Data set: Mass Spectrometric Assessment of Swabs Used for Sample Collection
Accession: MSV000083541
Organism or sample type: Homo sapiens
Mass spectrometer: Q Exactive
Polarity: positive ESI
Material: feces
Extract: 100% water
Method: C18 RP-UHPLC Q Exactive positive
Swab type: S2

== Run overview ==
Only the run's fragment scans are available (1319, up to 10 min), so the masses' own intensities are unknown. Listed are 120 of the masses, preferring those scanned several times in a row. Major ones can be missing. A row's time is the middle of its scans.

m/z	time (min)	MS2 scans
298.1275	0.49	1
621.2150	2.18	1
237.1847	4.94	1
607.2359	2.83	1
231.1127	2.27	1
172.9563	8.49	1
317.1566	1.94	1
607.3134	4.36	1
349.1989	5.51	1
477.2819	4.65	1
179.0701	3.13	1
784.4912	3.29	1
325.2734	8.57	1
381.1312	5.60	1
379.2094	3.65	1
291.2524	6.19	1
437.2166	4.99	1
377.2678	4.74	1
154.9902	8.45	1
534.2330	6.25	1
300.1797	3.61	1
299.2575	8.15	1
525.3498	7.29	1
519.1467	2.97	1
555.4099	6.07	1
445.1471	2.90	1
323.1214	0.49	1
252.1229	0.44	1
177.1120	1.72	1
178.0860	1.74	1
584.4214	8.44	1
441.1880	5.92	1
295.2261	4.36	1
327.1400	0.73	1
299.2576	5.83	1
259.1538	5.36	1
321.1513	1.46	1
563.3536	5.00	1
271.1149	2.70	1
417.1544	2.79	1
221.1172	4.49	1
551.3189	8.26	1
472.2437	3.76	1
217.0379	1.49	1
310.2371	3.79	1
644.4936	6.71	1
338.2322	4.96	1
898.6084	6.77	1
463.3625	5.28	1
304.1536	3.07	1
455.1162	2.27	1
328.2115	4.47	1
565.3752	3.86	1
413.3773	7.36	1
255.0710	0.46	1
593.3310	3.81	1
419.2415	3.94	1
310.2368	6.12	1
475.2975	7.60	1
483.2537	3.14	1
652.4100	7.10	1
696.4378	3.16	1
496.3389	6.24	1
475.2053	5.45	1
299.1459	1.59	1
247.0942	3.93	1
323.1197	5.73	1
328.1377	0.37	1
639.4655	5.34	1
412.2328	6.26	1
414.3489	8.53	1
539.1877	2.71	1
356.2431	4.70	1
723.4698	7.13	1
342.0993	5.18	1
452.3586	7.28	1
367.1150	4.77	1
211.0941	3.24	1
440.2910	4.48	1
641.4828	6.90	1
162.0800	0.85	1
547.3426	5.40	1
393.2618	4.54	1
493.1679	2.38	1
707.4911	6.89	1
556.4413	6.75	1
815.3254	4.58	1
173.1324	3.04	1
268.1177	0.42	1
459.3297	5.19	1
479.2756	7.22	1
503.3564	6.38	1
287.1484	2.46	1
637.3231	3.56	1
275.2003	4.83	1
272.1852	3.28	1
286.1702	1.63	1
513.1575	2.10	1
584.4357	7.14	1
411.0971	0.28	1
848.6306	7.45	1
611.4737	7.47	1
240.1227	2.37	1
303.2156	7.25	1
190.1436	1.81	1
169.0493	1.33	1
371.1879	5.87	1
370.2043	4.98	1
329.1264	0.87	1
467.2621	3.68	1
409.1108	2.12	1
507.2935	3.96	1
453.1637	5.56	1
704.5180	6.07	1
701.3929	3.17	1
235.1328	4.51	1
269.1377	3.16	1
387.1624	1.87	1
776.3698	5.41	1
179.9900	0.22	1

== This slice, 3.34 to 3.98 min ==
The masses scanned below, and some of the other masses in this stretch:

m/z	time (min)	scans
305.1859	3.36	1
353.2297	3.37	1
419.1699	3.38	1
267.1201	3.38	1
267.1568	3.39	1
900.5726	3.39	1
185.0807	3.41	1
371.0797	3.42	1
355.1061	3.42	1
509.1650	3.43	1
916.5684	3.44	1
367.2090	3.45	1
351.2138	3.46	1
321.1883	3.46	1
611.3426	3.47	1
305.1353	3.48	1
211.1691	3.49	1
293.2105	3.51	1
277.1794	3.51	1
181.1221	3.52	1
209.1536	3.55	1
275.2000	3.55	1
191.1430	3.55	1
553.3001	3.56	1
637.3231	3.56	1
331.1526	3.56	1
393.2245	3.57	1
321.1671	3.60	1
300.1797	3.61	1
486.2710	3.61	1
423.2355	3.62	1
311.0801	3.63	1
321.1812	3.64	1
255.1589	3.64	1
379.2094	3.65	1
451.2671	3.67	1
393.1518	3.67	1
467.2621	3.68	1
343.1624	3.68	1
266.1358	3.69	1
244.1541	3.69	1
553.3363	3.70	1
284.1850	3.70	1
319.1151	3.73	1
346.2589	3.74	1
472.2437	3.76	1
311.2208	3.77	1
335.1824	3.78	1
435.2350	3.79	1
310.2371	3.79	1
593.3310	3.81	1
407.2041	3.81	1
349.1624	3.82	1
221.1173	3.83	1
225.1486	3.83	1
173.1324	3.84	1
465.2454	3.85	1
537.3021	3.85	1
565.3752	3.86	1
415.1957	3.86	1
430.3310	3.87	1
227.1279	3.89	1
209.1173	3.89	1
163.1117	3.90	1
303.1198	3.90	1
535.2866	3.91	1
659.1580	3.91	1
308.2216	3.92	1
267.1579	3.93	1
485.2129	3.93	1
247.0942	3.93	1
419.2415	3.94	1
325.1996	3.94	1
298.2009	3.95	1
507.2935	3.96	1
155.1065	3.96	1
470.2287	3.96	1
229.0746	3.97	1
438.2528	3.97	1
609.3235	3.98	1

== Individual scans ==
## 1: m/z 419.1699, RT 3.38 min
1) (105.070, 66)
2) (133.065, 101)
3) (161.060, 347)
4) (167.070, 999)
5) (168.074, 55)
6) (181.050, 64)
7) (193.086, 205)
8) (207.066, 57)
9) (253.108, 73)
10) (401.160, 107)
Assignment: C22H27O8+; most likely C22H26O8 as [M+H]+. No structure assigned. Confidence 0.96. Class: Furanoid lignans.
Structure candidates for C22H26O8 [M+H]+, most likely first:
- 3,4-bis[(4-hydroxy-3,5-dimethoxyphenyl)methyl]oxolan-2-one, COc1cc(CC2COC(=O)C2Cc2cc(OC)c(O)c(OC)c2)cc(OC)c1O (in silico): 0.11
- something else: 0.89

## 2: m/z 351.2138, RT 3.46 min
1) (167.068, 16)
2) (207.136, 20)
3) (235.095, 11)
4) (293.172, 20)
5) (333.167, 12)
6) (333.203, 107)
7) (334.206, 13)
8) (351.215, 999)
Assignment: C18H32NaO5+; most likely C18H32O5 as [M+Na]+. No structure assigned. Confidence 0.97.

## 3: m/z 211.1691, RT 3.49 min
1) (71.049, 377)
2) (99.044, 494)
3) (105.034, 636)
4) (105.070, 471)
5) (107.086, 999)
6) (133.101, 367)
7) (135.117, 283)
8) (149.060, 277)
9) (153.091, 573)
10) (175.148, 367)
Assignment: Ion formula C13H23O2+; adduct and structure open. Confidence 1.00.

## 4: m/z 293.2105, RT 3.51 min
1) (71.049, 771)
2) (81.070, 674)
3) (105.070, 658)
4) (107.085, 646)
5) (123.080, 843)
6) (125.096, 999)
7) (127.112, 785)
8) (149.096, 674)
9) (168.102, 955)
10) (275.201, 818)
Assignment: C18H29O3+; most likely C18H28O3 as [M+H]+. No structure assigned. Confidence 0.91.

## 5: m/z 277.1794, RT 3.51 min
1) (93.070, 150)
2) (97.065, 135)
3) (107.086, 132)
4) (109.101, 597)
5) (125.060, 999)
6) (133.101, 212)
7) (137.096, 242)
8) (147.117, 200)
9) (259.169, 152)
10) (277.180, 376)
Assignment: Ion formula C17H25O3+; adduct and structure open. Confidence 1.00.

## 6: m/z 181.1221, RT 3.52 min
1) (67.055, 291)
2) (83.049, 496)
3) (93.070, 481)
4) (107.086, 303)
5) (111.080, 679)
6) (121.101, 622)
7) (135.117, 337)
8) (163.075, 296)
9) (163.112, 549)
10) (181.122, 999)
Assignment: Ion formula C11H17O2+; adduct and structure open. Confidence 1.00.

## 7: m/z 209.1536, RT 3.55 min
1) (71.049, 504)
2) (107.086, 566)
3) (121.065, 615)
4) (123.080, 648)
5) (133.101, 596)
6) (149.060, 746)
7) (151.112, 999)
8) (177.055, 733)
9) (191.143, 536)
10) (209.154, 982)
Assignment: Ion formula C13H21O2+; adduct and structure open. Confidence 1.00.

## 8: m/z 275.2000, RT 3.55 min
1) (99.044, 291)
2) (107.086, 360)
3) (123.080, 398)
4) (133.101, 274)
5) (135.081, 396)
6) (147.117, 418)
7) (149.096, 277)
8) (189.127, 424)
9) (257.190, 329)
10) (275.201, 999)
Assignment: Elutes with scan 4, and together they fit one molecule, C18H28O3, as [M+H]+ there and [M+H-H2O]+ here. So this ion is probably C18H27O2+.

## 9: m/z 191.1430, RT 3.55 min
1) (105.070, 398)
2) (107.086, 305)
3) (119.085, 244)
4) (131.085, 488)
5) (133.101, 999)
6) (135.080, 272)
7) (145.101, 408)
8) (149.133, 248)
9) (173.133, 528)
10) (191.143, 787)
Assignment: Ion formula C13H19O+; adduct and structure open. Confidence 1.00.

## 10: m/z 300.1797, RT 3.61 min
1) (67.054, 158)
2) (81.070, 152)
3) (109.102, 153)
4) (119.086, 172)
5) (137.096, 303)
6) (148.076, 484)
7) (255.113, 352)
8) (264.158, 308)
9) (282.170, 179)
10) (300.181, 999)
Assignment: Ion formula C15H26NO5+; adduct and structure open. Confidence 0.99.

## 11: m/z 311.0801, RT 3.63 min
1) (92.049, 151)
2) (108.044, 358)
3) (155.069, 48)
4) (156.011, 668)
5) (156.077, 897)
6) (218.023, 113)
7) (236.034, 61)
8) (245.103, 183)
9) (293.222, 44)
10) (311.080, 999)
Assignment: C12H14N4O4S, seen as [M+H]+. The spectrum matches Sulfadimethoxine, COc1cc(NS(=O)(=O)c2ccc(N)cc2)nc(OC)n1 (MSI level 2). Alternative with the same formula: Sulfadoxine (COc1ncnc(NS(=O)(=O)c2ccc(N)cc2)c1OC). (Benzenoids > Benzene and substituted derivatives)

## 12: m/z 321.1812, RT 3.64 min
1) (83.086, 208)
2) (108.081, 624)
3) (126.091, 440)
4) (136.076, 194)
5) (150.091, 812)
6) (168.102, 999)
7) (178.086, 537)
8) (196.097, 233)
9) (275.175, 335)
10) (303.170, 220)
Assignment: C17H25N2O4+; most likely C17H24N2O4 as [M+H]+. No structure assigned. Confidence 0.92.

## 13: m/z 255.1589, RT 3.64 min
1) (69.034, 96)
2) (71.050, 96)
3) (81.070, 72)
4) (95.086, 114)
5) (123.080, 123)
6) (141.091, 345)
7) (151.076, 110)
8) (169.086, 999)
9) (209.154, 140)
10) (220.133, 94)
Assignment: Ion formula C14H23O4+; adduct and structure open. Confidence 1.00.

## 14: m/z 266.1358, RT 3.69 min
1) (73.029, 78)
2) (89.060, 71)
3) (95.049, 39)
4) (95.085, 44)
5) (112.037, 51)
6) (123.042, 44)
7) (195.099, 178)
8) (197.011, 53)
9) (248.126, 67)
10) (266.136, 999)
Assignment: C12H21NNaO4+; most likely C12H21NO4 as [M+Na]+. No structure assigned. Confidence 0.96. Class: Carboxylic acids and derivatives.

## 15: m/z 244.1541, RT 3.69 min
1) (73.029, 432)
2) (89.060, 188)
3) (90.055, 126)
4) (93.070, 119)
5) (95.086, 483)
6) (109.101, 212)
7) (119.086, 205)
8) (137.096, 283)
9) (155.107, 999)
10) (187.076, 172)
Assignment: Elutes with scan 14, and the two masses fit one molecule, C12H21NO4, as [M+Na]+ there and [M+H]+ here. The ion is then C12H22NO4+.

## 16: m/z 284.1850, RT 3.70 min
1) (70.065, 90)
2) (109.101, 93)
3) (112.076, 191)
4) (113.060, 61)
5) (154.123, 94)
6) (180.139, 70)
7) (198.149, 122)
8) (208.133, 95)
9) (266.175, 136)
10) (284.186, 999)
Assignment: Ion formula C15H26NO4+; adduct and structure open. Confidence 1.00.

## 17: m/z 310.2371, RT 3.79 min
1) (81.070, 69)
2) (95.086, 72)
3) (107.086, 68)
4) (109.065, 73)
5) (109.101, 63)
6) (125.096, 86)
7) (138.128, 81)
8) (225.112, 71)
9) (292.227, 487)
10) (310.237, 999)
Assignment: Ion formula C18H32NO3+; adduct and structure open. Confidence 0.98.

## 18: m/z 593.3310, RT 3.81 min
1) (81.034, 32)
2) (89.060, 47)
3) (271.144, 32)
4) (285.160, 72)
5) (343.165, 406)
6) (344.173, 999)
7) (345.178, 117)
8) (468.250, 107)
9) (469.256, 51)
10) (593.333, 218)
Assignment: C33H45N4O6+; most likely C33H44N4O6 as [M+H]+. No structure assigned. Confidence 0.73. Class: Tetrapyrroles and derivatives.
Structure candidates for C33H44N4O6 [M+H]+, most likely first:
- CCC1=C(C)C(Cc2[nH]c(C=C3N=C(CC4NC(=O)C(C)C4CC)C(C)=C3CCC(=O)O)c(CCC(=O)O)c2C)NC1=O (in silico): 0.16
- something else: 0.84

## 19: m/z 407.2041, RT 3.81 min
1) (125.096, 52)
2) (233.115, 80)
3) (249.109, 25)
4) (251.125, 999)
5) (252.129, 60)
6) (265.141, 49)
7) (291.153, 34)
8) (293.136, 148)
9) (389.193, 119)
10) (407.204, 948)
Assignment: C20H32NaO7+; most likely C20H32O7 as [M+Na]+. No structure assigned. This scan alone may not settle the call. Confidence 0.85.

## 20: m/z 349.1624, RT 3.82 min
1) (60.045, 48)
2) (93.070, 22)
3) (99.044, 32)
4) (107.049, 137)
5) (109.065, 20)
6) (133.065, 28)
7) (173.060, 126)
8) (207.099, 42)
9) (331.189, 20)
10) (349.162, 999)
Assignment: Tentative composition C17H26NaO6+. This ion alone may not settle the call. Confidence 0.63.

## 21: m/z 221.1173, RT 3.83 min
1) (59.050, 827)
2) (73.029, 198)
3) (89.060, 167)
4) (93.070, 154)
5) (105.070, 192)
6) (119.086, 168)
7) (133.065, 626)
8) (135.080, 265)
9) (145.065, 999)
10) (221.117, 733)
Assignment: Ion formula C13H17O3+; adduct and structure open. Confidence 0.99.

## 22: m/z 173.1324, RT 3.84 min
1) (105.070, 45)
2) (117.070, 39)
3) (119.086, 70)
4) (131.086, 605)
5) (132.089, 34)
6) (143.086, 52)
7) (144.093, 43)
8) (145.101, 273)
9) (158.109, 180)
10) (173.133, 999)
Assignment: Ion formula C13H17+; adduct and structure open. Confidence 1.00.

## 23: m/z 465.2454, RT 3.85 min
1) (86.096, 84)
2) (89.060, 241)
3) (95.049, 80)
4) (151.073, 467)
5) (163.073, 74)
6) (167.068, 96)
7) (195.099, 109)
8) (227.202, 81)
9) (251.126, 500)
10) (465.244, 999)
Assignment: Small ions: 89.060 C4H9O2+, 86.096 C5H12N+.

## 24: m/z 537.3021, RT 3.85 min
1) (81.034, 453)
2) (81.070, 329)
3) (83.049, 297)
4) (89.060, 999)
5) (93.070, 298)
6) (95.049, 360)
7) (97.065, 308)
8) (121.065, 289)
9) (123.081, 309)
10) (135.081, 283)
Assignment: Small ions: 123.081 C8H11O+, 95.049 C6H7O+, 89.060 C4H9O2+, 81.070 C6H9+, 81.034 C5H5O+.

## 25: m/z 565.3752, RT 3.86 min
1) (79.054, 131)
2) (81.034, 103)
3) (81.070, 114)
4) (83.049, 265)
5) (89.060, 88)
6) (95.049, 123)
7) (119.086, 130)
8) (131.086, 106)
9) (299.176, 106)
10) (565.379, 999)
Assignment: Small ions: 119.086 C9H11+, 95.049 C6H7O+, 83.049 C5H7O+, 81.070 C6H9+, 79.054 C6H7+.

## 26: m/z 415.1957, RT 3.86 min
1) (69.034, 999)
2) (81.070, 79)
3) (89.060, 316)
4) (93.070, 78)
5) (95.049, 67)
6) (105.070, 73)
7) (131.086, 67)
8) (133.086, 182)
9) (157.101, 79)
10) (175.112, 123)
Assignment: C20H31O9+; most likely C20H30O9 as [M+H]+. No structure assigned. Confidence 0.82.

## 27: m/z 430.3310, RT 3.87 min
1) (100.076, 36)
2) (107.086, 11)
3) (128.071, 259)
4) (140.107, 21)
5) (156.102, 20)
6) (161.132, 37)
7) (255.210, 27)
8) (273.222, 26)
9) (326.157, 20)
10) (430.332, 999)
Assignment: C27H44NO3+; most likely C27H43NO3 as [M+H]+. No structure assigned. Confidence 0.90.

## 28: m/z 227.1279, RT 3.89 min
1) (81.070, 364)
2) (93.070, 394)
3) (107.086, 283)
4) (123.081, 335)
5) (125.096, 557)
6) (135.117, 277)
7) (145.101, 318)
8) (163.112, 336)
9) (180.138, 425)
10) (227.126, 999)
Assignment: Losses from the precursor: CH2O2 + H2O to 163.112, C6H10O4 to 81.070. Small ions: 163.112 C11H15O+, 125.096 C8H13O+, 123.081 C8H11O+, 93.070 C7H9+, 81.070 C6H9+.

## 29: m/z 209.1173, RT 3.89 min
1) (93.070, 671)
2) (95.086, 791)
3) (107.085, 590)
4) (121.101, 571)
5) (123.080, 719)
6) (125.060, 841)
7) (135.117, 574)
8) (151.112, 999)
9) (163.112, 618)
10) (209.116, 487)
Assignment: Ion formula C12H17O3+; adduct and structure open. Confidence 1.00.

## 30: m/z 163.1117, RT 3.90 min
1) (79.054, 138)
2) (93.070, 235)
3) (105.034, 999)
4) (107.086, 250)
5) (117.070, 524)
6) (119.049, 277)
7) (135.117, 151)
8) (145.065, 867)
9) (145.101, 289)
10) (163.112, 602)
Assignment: Ion formula C11H15O+; adduct and structure open. Confidence 1.00.

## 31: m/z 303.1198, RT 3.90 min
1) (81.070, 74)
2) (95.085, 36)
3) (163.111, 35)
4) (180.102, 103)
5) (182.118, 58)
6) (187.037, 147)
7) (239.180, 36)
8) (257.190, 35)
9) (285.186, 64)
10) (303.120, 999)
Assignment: C15H20NaO5+; most likely C15H20O5 as [M+Na]+. No structure assigned. Confidence 0.92.

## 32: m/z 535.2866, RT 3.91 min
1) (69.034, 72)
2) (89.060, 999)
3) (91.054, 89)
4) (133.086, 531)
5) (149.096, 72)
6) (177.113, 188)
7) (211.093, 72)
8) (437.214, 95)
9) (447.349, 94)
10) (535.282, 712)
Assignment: Small ions: 149.096 C10H13O+, 91.054 C7H7+, 89.060 C4H9O2+, 69.034 C4H5O+.

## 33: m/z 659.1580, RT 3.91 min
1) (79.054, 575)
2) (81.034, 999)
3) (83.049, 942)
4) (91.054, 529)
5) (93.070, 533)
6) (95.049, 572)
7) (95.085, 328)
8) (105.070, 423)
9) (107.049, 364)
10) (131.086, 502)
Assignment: Formula candidates: C31H31O16+ 0.46. Small ions: 95.049 C6H7O+, 93.070 C7H9+, 83.049 C5H7O+, 81.034 C5H5O+, 79.054 C6H7+.

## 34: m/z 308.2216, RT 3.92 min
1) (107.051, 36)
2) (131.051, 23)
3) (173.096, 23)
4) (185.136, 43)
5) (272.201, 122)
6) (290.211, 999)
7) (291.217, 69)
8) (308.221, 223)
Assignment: C18H30NO3+; most likely C18H29NO3 as [M+H]+. No structure assigned. This scan alone may not settle the call. Confidence 0.87.
Structure candidates for C18H29NO3 [M+H]+, most likely first:
- O=C(O)CCCCCCCCCCCC(O)c1cccnc1 (in silico): 0.08
- 12-(4-hydroxyanilino)dodecanoic acid, O=C(O)CCCCCCCCCCCNc1ccc(O)cc1: 0.04
- 1-hydroxy-12-(5-hydroxy-6-methylpyridin-2-yl)dodecan-6-one, Cc1nc(CCCCCCC(=O)CCCCCO)ccc1O: 0.03
- something else: 0.85

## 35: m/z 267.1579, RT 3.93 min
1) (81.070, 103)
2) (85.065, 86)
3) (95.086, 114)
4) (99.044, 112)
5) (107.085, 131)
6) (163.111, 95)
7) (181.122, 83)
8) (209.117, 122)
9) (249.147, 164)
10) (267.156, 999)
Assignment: Losses from the precursor: H2O to 249.147. Small ions: 107.085 C8H11+, 95.086 C7H11+, 85.065 C5H9O+, 81.070 C6H9+.

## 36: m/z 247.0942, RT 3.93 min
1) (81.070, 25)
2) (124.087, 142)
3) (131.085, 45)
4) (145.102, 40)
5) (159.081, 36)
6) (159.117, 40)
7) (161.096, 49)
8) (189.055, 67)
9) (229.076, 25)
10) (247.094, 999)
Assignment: Tentative composition C12H16NaO4+. This scan alone may not settle the call. Confidence 0.75.

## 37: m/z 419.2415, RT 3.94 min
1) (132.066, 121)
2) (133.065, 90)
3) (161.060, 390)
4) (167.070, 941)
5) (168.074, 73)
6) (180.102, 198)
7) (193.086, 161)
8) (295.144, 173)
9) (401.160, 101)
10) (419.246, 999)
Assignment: Small ions: 132.066 C5H10NO3+.

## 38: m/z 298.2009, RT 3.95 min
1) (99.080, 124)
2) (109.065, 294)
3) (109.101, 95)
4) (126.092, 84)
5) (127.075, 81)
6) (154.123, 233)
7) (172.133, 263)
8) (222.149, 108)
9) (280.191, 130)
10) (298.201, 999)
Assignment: Ion formula C16H28NO4+; adduct and structure open. Confidence 1.00.

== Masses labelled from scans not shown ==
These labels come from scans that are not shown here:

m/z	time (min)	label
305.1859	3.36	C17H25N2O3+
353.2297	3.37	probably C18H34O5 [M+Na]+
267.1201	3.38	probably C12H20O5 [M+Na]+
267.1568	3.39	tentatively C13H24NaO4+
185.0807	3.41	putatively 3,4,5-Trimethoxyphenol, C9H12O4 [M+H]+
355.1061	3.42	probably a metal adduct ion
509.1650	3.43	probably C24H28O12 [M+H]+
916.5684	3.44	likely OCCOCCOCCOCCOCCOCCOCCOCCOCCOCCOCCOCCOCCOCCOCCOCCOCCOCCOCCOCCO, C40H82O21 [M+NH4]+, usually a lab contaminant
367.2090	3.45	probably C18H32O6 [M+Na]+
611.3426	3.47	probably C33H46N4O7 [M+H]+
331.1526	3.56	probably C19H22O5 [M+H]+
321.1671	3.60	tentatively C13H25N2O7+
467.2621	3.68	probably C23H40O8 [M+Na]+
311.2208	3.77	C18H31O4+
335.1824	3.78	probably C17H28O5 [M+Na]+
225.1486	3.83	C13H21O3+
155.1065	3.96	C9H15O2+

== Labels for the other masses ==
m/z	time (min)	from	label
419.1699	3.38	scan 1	probably C22H26O8 [M+H]+
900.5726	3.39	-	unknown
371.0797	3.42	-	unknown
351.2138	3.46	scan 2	probably C18H32O5 [M+Na]+
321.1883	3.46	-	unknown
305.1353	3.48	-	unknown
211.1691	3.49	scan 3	C13H23O2+
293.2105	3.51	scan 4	probably C18H28O3 [M+H]+
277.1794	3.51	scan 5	C17H25O3+
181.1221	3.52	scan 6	C11H17O2+
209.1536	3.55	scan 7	C13H21O2+
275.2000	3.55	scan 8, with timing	probably [M+H-H2O]+ of the molecule that gives 293.2105 (C18H28O3)
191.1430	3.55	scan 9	C13H19O+
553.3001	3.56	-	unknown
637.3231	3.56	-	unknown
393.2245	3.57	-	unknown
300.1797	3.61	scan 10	C15H26NO5+
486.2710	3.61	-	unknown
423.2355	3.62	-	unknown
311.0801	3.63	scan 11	putatively Sulfadimethoxine or an isomer, C12H14N4O4S [M+H]+, often an added standard
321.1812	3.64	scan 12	probably C17H24N2O4 [M+H]+
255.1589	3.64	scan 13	C14H23O4+
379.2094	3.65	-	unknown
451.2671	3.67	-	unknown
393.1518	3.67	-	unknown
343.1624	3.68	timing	probably [M+Na]+ of the molecule that gives 321.1812 (C17H24N2O4)
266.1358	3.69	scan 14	probably C12H21NO4 [M+Na]+
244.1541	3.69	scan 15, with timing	probably [M+H]+ of the molecule that gives 266.1358 (C12H21NO4)
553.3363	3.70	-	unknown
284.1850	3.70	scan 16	C15H26NO4+
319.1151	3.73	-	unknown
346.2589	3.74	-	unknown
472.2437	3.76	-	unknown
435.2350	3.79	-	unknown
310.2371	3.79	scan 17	C18H32NO3+
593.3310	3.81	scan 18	probably C33H44N4O6 [M+H]+
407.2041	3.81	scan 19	probably C20H32O7 [M+Na]+
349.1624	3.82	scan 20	tentatively C17H26NaO6+
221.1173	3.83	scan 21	C13H17O3+
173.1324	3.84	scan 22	C13H17+
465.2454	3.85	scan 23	unknown
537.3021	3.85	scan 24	unknown
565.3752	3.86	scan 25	unknown
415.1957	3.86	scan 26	probably C20H30O9 [M+H]+
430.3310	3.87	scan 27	probably C27H43NO3 [M+H]+
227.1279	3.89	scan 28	unknown
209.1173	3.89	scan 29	C12H17O3+
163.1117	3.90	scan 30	C11H15O+
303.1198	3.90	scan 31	probably C15H20O5 [M+Na]+
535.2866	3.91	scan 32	unknown
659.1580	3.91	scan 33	unknown
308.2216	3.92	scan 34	probably C18H29NO3 [M+H]+
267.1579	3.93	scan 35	unknown
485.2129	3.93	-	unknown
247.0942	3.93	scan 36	tentatively C12H16NaO4+
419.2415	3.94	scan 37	unknown
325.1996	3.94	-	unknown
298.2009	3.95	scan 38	C16H28NO4+
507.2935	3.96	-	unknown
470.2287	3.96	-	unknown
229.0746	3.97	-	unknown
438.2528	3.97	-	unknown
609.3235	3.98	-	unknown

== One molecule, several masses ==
- At 3.51 min, 2 masses probably come from one molecule, C18H28O3: 293.2105 [M+H]+ and 275.2000 [M+H-H2O]+.
- At 3.64 min, 2 masses probably come from one molecule, C17H24N2O4: 321.1812 [M+H]+ and 343.1624 [M+Na]+.
- At 3.69 min, 2 masses probably come from one molecule, C12H21NO4: 266.1358 [M+Na]+ and 244.1541 [M+H]+.